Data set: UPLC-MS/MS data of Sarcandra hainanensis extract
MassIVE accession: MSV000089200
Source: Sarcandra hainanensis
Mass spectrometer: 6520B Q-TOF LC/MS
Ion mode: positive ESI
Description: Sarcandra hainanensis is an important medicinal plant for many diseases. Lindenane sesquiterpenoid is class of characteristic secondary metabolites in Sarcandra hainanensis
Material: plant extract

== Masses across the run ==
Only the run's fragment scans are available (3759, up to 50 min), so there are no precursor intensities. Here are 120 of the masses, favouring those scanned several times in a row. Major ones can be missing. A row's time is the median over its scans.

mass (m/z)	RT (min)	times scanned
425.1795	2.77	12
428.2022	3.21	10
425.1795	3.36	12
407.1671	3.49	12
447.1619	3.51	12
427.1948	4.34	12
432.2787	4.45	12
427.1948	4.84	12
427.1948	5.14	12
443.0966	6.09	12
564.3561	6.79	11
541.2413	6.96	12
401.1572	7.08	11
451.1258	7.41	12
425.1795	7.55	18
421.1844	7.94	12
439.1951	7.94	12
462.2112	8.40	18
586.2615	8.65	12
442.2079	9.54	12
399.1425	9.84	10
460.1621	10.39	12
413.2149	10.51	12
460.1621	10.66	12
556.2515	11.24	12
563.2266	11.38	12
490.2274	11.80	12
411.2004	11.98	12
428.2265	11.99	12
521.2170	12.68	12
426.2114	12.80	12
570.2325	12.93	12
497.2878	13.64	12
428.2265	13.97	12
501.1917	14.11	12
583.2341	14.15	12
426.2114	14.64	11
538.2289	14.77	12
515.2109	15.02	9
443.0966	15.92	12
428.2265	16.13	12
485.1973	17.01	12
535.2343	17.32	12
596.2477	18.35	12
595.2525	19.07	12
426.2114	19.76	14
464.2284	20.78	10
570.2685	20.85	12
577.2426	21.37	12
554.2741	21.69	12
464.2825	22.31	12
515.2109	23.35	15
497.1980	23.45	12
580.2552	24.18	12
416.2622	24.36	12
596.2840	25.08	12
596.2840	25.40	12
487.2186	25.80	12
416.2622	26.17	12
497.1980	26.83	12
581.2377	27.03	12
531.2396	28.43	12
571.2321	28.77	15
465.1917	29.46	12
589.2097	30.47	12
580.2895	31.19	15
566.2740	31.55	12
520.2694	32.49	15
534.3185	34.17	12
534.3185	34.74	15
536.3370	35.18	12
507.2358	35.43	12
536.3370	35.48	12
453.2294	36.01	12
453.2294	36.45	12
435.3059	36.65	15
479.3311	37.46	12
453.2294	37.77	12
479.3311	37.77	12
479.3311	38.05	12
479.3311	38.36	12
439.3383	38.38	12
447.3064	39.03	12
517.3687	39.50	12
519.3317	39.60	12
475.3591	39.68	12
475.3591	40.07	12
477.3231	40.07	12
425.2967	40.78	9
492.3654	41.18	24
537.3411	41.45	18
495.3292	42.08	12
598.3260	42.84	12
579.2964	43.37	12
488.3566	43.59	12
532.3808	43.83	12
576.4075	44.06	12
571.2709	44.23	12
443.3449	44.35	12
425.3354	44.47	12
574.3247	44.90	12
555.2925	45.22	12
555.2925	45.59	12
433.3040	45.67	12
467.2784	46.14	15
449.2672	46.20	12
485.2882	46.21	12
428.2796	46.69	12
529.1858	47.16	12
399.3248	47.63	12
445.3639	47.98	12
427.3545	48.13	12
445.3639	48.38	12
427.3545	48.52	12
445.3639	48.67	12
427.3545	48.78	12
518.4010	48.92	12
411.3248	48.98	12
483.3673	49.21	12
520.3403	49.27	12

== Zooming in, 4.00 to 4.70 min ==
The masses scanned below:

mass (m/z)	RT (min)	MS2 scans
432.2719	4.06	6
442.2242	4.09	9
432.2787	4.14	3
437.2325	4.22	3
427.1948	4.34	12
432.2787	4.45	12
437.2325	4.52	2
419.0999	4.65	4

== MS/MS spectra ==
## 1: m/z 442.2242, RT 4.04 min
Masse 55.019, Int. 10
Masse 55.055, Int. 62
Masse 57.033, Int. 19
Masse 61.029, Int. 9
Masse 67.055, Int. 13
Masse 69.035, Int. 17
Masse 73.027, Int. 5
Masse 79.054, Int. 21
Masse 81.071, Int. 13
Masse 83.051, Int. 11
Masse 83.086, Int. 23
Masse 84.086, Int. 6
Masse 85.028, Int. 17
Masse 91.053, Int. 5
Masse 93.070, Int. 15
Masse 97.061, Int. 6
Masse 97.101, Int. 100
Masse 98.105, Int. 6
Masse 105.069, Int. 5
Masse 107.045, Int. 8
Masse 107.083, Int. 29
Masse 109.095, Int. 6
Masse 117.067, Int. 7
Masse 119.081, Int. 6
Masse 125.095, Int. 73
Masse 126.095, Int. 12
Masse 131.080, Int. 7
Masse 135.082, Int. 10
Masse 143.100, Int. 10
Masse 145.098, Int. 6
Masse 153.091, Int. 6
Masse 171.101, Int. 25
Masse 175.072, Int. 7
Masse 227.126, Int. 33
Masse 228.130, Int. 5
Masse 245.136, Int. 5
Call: A weak lead: MGMG 9:1;O2, C18H32O11, [M+NH4]+. A better scan would help confirm this.
Peak formulas, by exact mass:
55.055 C4H7+
57.033 C3H5O+
61.029 C2H5O2+
73.027 C3H5O2+
79.054 C6H7+
83.086 C6H11+
85.028 C4H5O2+
91.053 C7H7+
93.070 C7H9+
97.101 C7H13+
105.069 C8H9+
125.095 C8H13O+
153.091 C9H13O2+
171.101 C9H15O3+
227.126 C12H19O4+
245.136 C12H21O5+

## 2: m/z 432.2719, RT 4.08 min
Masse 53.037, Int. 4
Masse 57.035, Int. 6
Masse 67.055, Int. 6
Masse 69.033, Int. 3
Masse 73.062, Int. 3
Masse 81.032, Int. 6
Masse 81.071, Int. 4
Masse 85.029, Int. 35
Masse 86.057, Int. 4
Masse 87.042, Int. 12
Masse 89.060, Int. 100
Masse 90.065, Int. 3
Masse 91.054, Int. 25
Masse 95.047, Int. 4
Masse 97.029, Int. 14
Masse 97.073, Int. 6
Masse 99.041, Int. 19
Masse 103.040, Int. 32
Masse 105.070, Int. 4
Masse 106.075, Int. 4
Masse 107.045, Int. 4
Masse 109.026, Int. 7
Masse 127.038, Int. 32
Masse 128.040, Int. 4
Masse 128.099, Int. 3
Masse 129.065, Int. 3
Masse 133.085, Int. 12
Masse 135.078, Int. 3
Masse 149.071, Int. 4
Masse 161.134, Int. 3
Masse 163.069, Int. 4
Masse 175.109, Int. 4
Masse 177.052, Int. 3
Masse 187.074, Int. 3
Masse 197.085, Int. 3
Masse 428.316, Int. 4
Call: Fragments with one fitting formula: 97.029 C5H5O2+, 91.054 C7H7+, 89.060 C4H9O2+, 67.055 C5H7+.

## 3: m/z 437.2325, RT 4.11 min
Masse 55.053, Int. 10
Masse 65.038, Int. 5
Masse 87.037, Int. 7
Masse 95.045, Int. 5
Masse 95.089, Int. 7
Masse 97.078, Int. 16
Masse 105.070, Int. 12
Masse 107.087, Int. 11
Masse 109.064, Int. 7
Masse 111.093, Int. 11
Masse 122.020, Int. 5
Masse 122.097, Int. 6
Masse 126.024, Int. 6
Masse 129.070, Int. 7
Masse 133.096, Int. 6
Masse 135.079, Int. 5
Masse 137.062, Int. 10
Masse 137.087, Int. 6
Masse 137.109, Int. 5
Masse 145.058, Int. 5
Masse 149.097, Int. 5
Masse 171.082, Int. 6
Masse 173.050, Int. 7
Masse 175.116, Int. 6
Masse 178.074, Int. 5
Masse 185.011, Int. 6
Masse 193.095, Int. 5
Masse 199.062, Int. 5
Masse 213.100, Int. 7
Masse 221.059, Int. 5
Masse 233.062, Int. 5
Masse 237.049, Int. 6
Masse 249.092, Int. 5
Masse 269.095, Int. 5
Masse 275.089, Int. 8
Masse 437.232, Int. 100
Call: The ion is C18H38NaO10+. This ion alone may not settle the call.

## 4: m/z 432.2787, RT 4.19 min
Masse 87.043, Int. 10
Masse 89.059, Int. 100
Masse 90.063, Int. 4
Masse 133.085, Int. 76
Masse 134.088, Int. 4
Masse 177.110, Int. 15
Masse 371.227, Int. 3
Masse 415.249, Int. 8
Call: Likely Nonaethylene glycol, OCCOCCOCCOCCOCCOCCOCCOCCOCCO (C18H38O10, [M+NH4]+). Class: Organooxygen compounds.
Peak formulas, by exact mass:
87.043 C4H7O2+
89.059 C4H9O2+
133.085 C6H13O3+
177.110 C8H17O4+
415.249 C18H39O10+
Chance of each structure for C18H38O10 [M+NH4]+:
Nonaethylene glycol, OCCOCCOCCOCCOCCOCCOCCOCCOCCO 0.86
not listed 0.14

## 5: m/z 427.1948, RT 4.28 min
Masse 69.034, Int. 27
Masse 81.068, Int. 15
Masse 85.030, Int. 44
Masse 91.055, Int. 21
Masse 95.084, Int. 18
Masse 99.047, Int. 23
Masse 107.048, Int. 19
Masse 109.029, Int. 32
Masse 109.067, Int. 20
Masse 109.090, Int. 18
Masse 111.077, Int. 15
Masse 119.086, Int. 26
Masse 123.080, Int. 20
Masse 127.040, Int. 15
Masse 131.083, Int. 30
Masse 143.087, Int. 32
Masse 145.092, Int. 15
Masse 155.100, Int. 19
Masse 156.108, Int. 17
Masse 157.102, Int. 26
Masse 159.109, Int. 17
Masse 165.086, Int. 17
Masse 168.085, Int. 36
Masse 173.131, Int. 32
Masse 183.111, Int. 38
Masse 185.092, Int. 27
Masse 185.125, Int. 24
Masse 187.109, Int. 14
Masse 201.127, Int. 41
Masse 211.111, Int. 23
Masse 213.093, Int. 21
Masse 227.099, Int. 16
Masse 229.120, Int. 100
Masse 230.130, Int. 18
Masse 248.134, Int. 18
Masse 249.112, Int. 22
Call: Likely formula C21H30O9 ([M+H]+, ion C21H31O9+). Some main peaks are unassigned, so the spectrum may be mixed.

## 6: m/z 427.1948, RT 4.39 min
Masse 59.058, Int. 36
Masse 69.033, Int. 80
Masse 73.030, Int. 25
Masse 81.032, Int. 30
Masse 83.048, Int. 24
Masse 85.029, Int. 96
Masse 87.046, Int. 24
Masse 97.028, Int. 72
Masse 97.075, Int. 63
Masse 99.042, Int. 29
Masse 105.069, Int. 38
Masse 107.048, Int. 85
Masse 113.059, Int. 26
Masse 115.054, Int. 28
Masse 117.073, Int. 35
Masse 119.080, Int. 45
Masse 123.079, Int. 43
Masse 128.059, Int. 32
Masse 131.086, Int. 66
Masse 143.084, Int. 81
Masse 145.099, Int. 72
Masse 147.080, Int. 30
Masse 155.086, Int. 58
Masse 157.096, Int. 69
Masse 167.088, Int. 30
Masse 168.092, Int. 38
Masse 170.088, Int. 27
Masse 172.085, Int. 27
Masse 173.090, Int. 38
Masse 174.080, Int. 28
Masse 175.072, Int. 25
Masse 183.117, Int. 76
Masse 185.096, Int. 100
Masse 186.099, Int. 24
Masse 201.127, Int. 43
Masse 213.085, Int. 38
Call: Likely formula C21H30O9 ([M+H]+, ion C21H31O9+).
Peak formulas, by exact mass:
69.033 C4H5O+
81.032 C5H5O+
83.048 C5H7O+
85.029 C4H5O2+
97.028 C5H5O2+
105.069 C8H9+
107.048 C7H7O+
113.059 C6H9O2+
115.054 C9H7+
123.079 C8H11O+
131.086 C10H11+
143.084 C11H11+
147.080 C10H11O+
168.092 C13H12+•
183.117 C14H15+
185.096 C13H13O+
201.127 C14H17O+

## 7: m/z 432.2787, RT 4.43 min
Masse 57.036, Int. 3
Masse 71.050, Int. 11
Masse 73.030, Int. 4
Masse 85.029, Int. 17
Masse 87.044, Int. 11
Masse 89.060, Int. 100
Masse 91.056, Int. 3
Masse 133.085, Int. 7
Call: Ion formula probably C18H42NO10+.
Peak formulas, by exact mass:
71.050 C4H7O+
87.044 C4H7O2+
89.060 C4H9O2+
133.085 C6H13O3+

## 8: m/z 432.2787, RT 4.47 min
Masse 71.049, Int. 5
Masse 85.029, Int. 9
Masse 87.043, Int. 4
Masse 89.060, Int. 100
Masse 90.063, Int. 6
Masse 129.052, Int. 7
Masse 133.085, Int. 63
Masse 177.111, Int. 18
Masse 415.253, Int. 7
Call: Likely Nonaethylene glycol, OCCOCCOCCOCCOCCOCCOCCOCCOCCO (C18H38O10, [M+NH4]+). Class: Organooxygen compounds.
Peak formulas, by exact mass:
71.049 C4H7O+
85.029 C4H5O2+
87.043 C4H7O2+
89.060 C4H9O2+
133.085 C6H13O3+
177.111 C8H17O4+
415.253 C18H39O10+
Chance of each structure for C18H38O10 [M+NH4]+:
Nonaethylene glycol, OCCOCCOCCOCCOCCOCCOCCOCCOCCO 0.86
not listed 0.14

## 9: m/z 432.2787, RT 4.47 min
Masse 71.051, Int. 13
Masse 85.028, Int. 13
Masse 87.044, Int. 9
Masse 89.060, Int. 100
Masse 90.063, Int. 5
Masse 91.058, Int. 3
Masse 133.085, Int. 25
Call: Likely Nonaethylene glycol, OCCOCCOCCOCCOCCOCCOCCOCCOCCO (C18H38O10, [M+NH4]+). Class: Organooxygen compounds.
Peak formulas, by exact mass:
85.028 C4H5O2+
87.044 C4H7O2+
89.060 C4H9O2+
133.085 C6H13O3+
Chance of each structure for C18H38O10 [M+NH4]+:
Nonaethylene glycol, OCCOCCOCCOCCOCCOCCOCCOCCOCCO 0.81
not listed 0.19

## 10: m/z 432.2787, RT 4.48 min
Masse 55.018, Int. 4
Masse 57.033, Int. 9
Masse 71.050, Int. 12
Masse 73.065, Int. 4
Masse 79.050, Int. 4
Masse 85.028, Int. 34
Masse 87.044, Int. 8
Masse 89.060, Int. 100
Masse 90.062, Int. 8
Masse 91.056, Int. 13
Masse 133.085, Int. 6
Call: Likely Nonaethylene glycol, OCCOCCOCCOCCOCCOCCOCCOCCOCCO (C18H38O10, [M+NH4]+). Class: Organooxygen compounds. A better scan would help confirm this.
Peak formulas, by exact mass:
57.033 C3H5O+
71.050 C4H7O+
85.028 C4H5O2+
87.044 C4H7O2+
89.060 C4H9O2+
133.085 C6H13O3+
Chance of each structure for C18H38O10 [M+NH4]+:
Nonaethylene glycol, OCCOCCOCCOCCOCCOCCOCCOCCOCCO 0.81
not listed 0.19

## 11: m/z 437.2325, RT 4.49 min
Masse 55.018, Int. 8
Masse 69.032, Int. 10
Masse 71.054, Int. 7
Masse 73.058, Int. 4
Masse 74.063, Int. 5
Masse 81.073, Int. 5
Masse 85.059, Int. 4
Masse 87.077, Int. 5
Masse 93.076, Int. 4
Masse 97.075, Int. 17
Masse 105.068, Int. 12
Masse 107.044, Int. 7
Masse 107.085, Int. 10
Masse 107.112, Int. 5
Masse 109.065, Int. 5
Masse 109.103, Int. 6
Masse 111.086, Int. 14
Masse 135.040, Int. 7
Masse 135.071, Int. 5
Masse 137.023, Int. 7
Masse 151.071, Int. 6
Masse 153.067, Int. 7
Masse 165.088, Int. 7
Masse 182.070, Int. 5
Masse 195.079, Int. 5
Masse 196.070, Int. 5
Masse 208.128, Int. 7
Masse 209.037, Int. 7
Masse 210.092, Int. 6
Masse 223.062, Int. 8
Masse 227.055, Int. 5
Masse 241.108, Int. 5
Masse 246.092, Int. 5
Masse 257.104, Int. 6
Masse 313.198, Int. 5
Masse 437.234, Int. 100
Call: Comes out with scan 8, and together they fit one molecule, C18H38O10, as [M+NH4]+ there and [M+Na]+ here. The ion is then C18H38NaO10+.

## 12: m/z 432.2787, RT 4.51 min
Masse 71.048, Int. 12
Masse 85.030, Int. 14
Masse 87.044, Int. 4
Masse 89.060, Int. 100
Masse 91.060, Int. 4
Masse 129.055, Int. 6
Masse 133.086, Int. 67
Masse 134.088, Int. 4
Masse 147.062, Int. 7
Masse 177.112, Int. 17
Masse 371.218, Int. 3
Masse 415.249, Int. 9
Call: Likely Nonaethylene glycol, OCCOCCOCCOCCOCCOCCOCCOCCOCCO (C18H38O10, [M+NH4]+). Class: Organooxygen compounds.
Peak formulas, by exact mass:
71.048 C4H7O+
87.044 C4H7O2+
89.060 C4H9O2+
129.055 C6H9O3+
133.086 C6H13O3+
177.112 C8H17O4+
415.249 C18H39O10+
Chance of each structure for C18H38O10 [M+NH4]+:
Nonaethylene glycol, OCCOCCOCCOCCOCCOCCOCCOCCOCCO 0.84
not listed 0.16

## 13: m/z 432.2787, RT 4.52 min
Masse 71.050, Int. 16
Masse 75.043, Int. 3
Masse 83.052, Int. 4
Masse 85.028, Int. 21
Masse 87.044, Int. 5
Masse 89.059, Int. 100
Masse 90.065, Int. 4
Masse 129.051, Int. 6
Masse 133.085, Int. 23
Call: Ion formula probably C18H42NO10+.
Peak formulas, by exact mass:
85.028 C4H5O2+
87.044 C4H7O2+
89.059 C4H9O2+
133.085 C6H13O3+

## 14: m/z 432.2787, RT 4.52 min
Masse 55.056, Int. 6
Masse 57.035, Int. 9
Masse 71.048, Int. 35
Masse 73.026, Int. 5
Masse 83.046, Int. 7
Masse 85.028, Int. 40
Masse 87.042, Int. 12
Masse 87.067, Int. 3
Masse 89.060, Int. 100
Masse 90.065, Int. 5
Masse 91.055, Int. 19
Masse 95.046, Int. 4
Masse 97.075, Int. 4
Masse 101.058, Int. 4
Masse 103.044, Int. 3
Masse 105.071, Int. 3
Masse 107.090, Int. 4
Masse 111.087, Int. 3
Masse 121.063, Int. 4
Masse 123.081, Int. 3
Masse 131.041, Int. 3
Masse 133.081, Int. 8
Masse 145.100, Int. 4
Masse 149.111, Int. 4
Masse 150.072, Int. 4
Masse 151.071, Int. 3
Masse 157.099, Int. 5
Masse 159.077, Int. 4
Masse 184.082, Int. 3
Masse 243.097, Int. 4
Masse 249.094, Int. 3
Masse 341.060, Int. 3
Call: Likely Nonaethylene glycol, OCCOCCOCCOCCOCCOCCOCCOCCOCCO (C18H38O10, [M+NH4]+). Class: Organooxygen compounds. A better scan would help confirm this.
Peak formulas, by exact mass:
71.048 C4H7O+
85.028 C4H5O2+
89.060 C4H9O2+
Chance of each structure for C18H38O10 [M+NH4]+:
Nonaethylene glycol, OCCOCCOCCOCCOCCOCCOCCOCCOCCO 0.80
not listed 0.20

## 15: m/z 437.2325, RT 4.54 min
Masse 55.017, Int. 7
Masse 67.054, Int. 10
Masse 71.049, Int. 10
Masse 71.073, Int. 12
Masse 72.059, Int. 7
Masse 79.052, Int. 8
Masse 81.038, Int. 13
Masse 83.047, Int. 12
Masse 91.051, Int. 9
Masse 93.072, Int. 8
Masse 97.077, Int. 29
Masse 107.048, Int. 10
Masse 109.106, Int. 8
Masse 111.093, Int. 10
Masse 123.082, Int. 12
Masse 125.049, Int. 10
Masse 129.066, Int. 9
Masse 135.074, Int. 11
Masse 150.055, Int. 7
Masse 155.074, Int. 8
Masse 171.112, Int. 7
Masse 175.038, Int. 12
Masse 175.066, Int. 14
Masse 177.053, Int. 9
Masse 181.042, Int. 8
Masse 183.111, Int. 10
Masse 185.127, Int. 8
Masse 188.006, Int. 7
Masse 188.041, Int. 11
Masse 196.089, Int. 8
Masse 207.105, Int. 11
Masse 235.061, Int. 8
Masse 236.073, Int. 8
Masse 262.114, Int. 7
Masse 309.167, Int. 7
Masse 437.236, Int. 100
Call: Comes out with scan 8, and the two masses fit one molecule, C18H38O10, as [M+NH4]+ there and [M+Na]+ here. So this ion is probably C18H38NaO10+.

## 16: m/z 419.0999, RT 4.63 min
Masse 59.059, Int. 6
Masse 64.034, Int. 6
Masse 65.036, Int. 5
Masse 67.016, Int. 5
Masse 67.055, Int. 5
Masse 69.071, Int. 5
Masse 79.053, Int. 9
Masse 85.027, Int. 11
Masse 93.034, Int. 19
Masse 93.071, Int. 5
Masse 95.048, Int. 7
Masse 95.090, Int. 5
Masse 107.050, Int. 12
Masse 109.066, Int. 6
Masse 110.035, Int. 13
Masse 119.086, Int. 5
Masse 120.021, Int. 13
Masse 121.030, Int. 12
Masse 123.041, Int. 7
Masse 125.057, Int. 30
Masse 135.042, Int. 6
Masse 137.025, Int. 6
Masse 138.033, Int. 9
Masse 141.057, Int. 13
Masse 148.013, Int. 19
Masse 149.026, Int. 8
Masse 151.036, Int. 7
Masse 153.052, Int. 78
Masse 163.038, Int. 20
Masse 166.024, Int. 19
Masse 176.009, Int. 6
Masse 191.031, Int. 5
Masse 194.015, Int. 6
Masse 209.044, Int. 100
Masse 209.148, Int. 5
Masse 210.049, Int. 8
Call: Fragments with one fitting formula: 93.071 C7H9+, 93.034 C6H5O+, 59.059 C2H7N2+. Candidate ion formulas, none certain: C18H19N4O6S+, score 0.19.

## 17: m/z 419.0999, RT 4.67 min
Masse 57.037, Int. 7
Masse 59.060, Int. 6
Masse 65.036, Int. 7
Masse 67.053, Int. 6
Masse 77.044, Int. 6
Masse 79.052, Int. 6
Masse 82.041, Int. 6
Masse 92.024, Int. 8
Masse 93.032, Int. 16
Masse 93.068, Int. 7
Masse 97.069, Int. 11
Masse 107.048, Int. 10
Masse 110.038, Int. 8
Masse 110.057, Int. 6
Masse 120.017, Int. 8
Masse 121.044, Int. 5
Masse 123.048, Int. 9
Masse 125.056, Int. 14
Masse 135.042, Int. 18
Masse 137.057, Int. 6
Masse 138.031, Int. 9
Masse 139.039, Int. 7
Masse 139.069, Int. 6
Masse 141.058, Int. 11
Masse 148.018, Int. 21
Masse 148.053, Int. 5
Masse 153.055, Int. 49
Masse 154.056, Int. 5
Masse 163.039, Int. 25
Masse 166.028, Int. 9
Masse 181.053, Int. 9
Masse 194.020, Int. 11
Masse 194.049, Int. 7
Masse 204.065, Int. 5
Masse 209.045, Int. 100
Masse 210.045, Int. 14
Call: Fragments with one fitting formula: 153.055 C8H9O3+, 67.053 C5H7+, 59.060 C2H7N2+. Candidate ion formulas, none certain: C18H19N4O6S+, score 0.12.

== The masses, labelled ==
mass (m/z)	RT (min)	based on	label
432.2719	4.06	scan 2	unassigned
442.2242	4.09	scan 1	tentatively MGMG 9:1;O2, C18H32O11 [M+NH4]+
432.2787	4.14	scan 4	likely Nonaethylene glycol, C18H38O10 [M+NH4]+, usually a lab contaminant
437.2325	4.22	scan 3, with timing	probably [M+Na]+ of the molecule that gives 432.2787 (likely Nonaethylene glycol), usually a lab contaminant
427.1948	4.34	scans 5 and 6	probably C21H30O9 [M+H]+ (the spectrum may be mixed)
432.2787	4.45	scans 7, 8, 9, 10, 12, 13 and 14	likely Nonaethylene glycol, C18H38O10 [M+NH4]+, usually a lab contaminant
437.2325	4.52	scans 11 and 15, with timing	probably [M+Na]+ of the molecule that gives 432.2787 (likely Nonaethylene glycol), usually a lab contaminant
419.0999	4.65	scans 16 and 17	unassigned

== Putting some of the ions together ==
- At 4.14 min, 2 masses probably come from one molecule, likely Nonaethylene glycol (C18H38O10), usually a lab contaminant: 432.2787 [M+NH4]+ and 437.2325 [M+Na]+.
- At 4.45 min, 2 masses probably come from one molecule, likely Nonaethylene glycol (C18H38O10), usually a lab contaminant: 432.2787 [M+NH4]+ and 437.2325 [M+Na]+.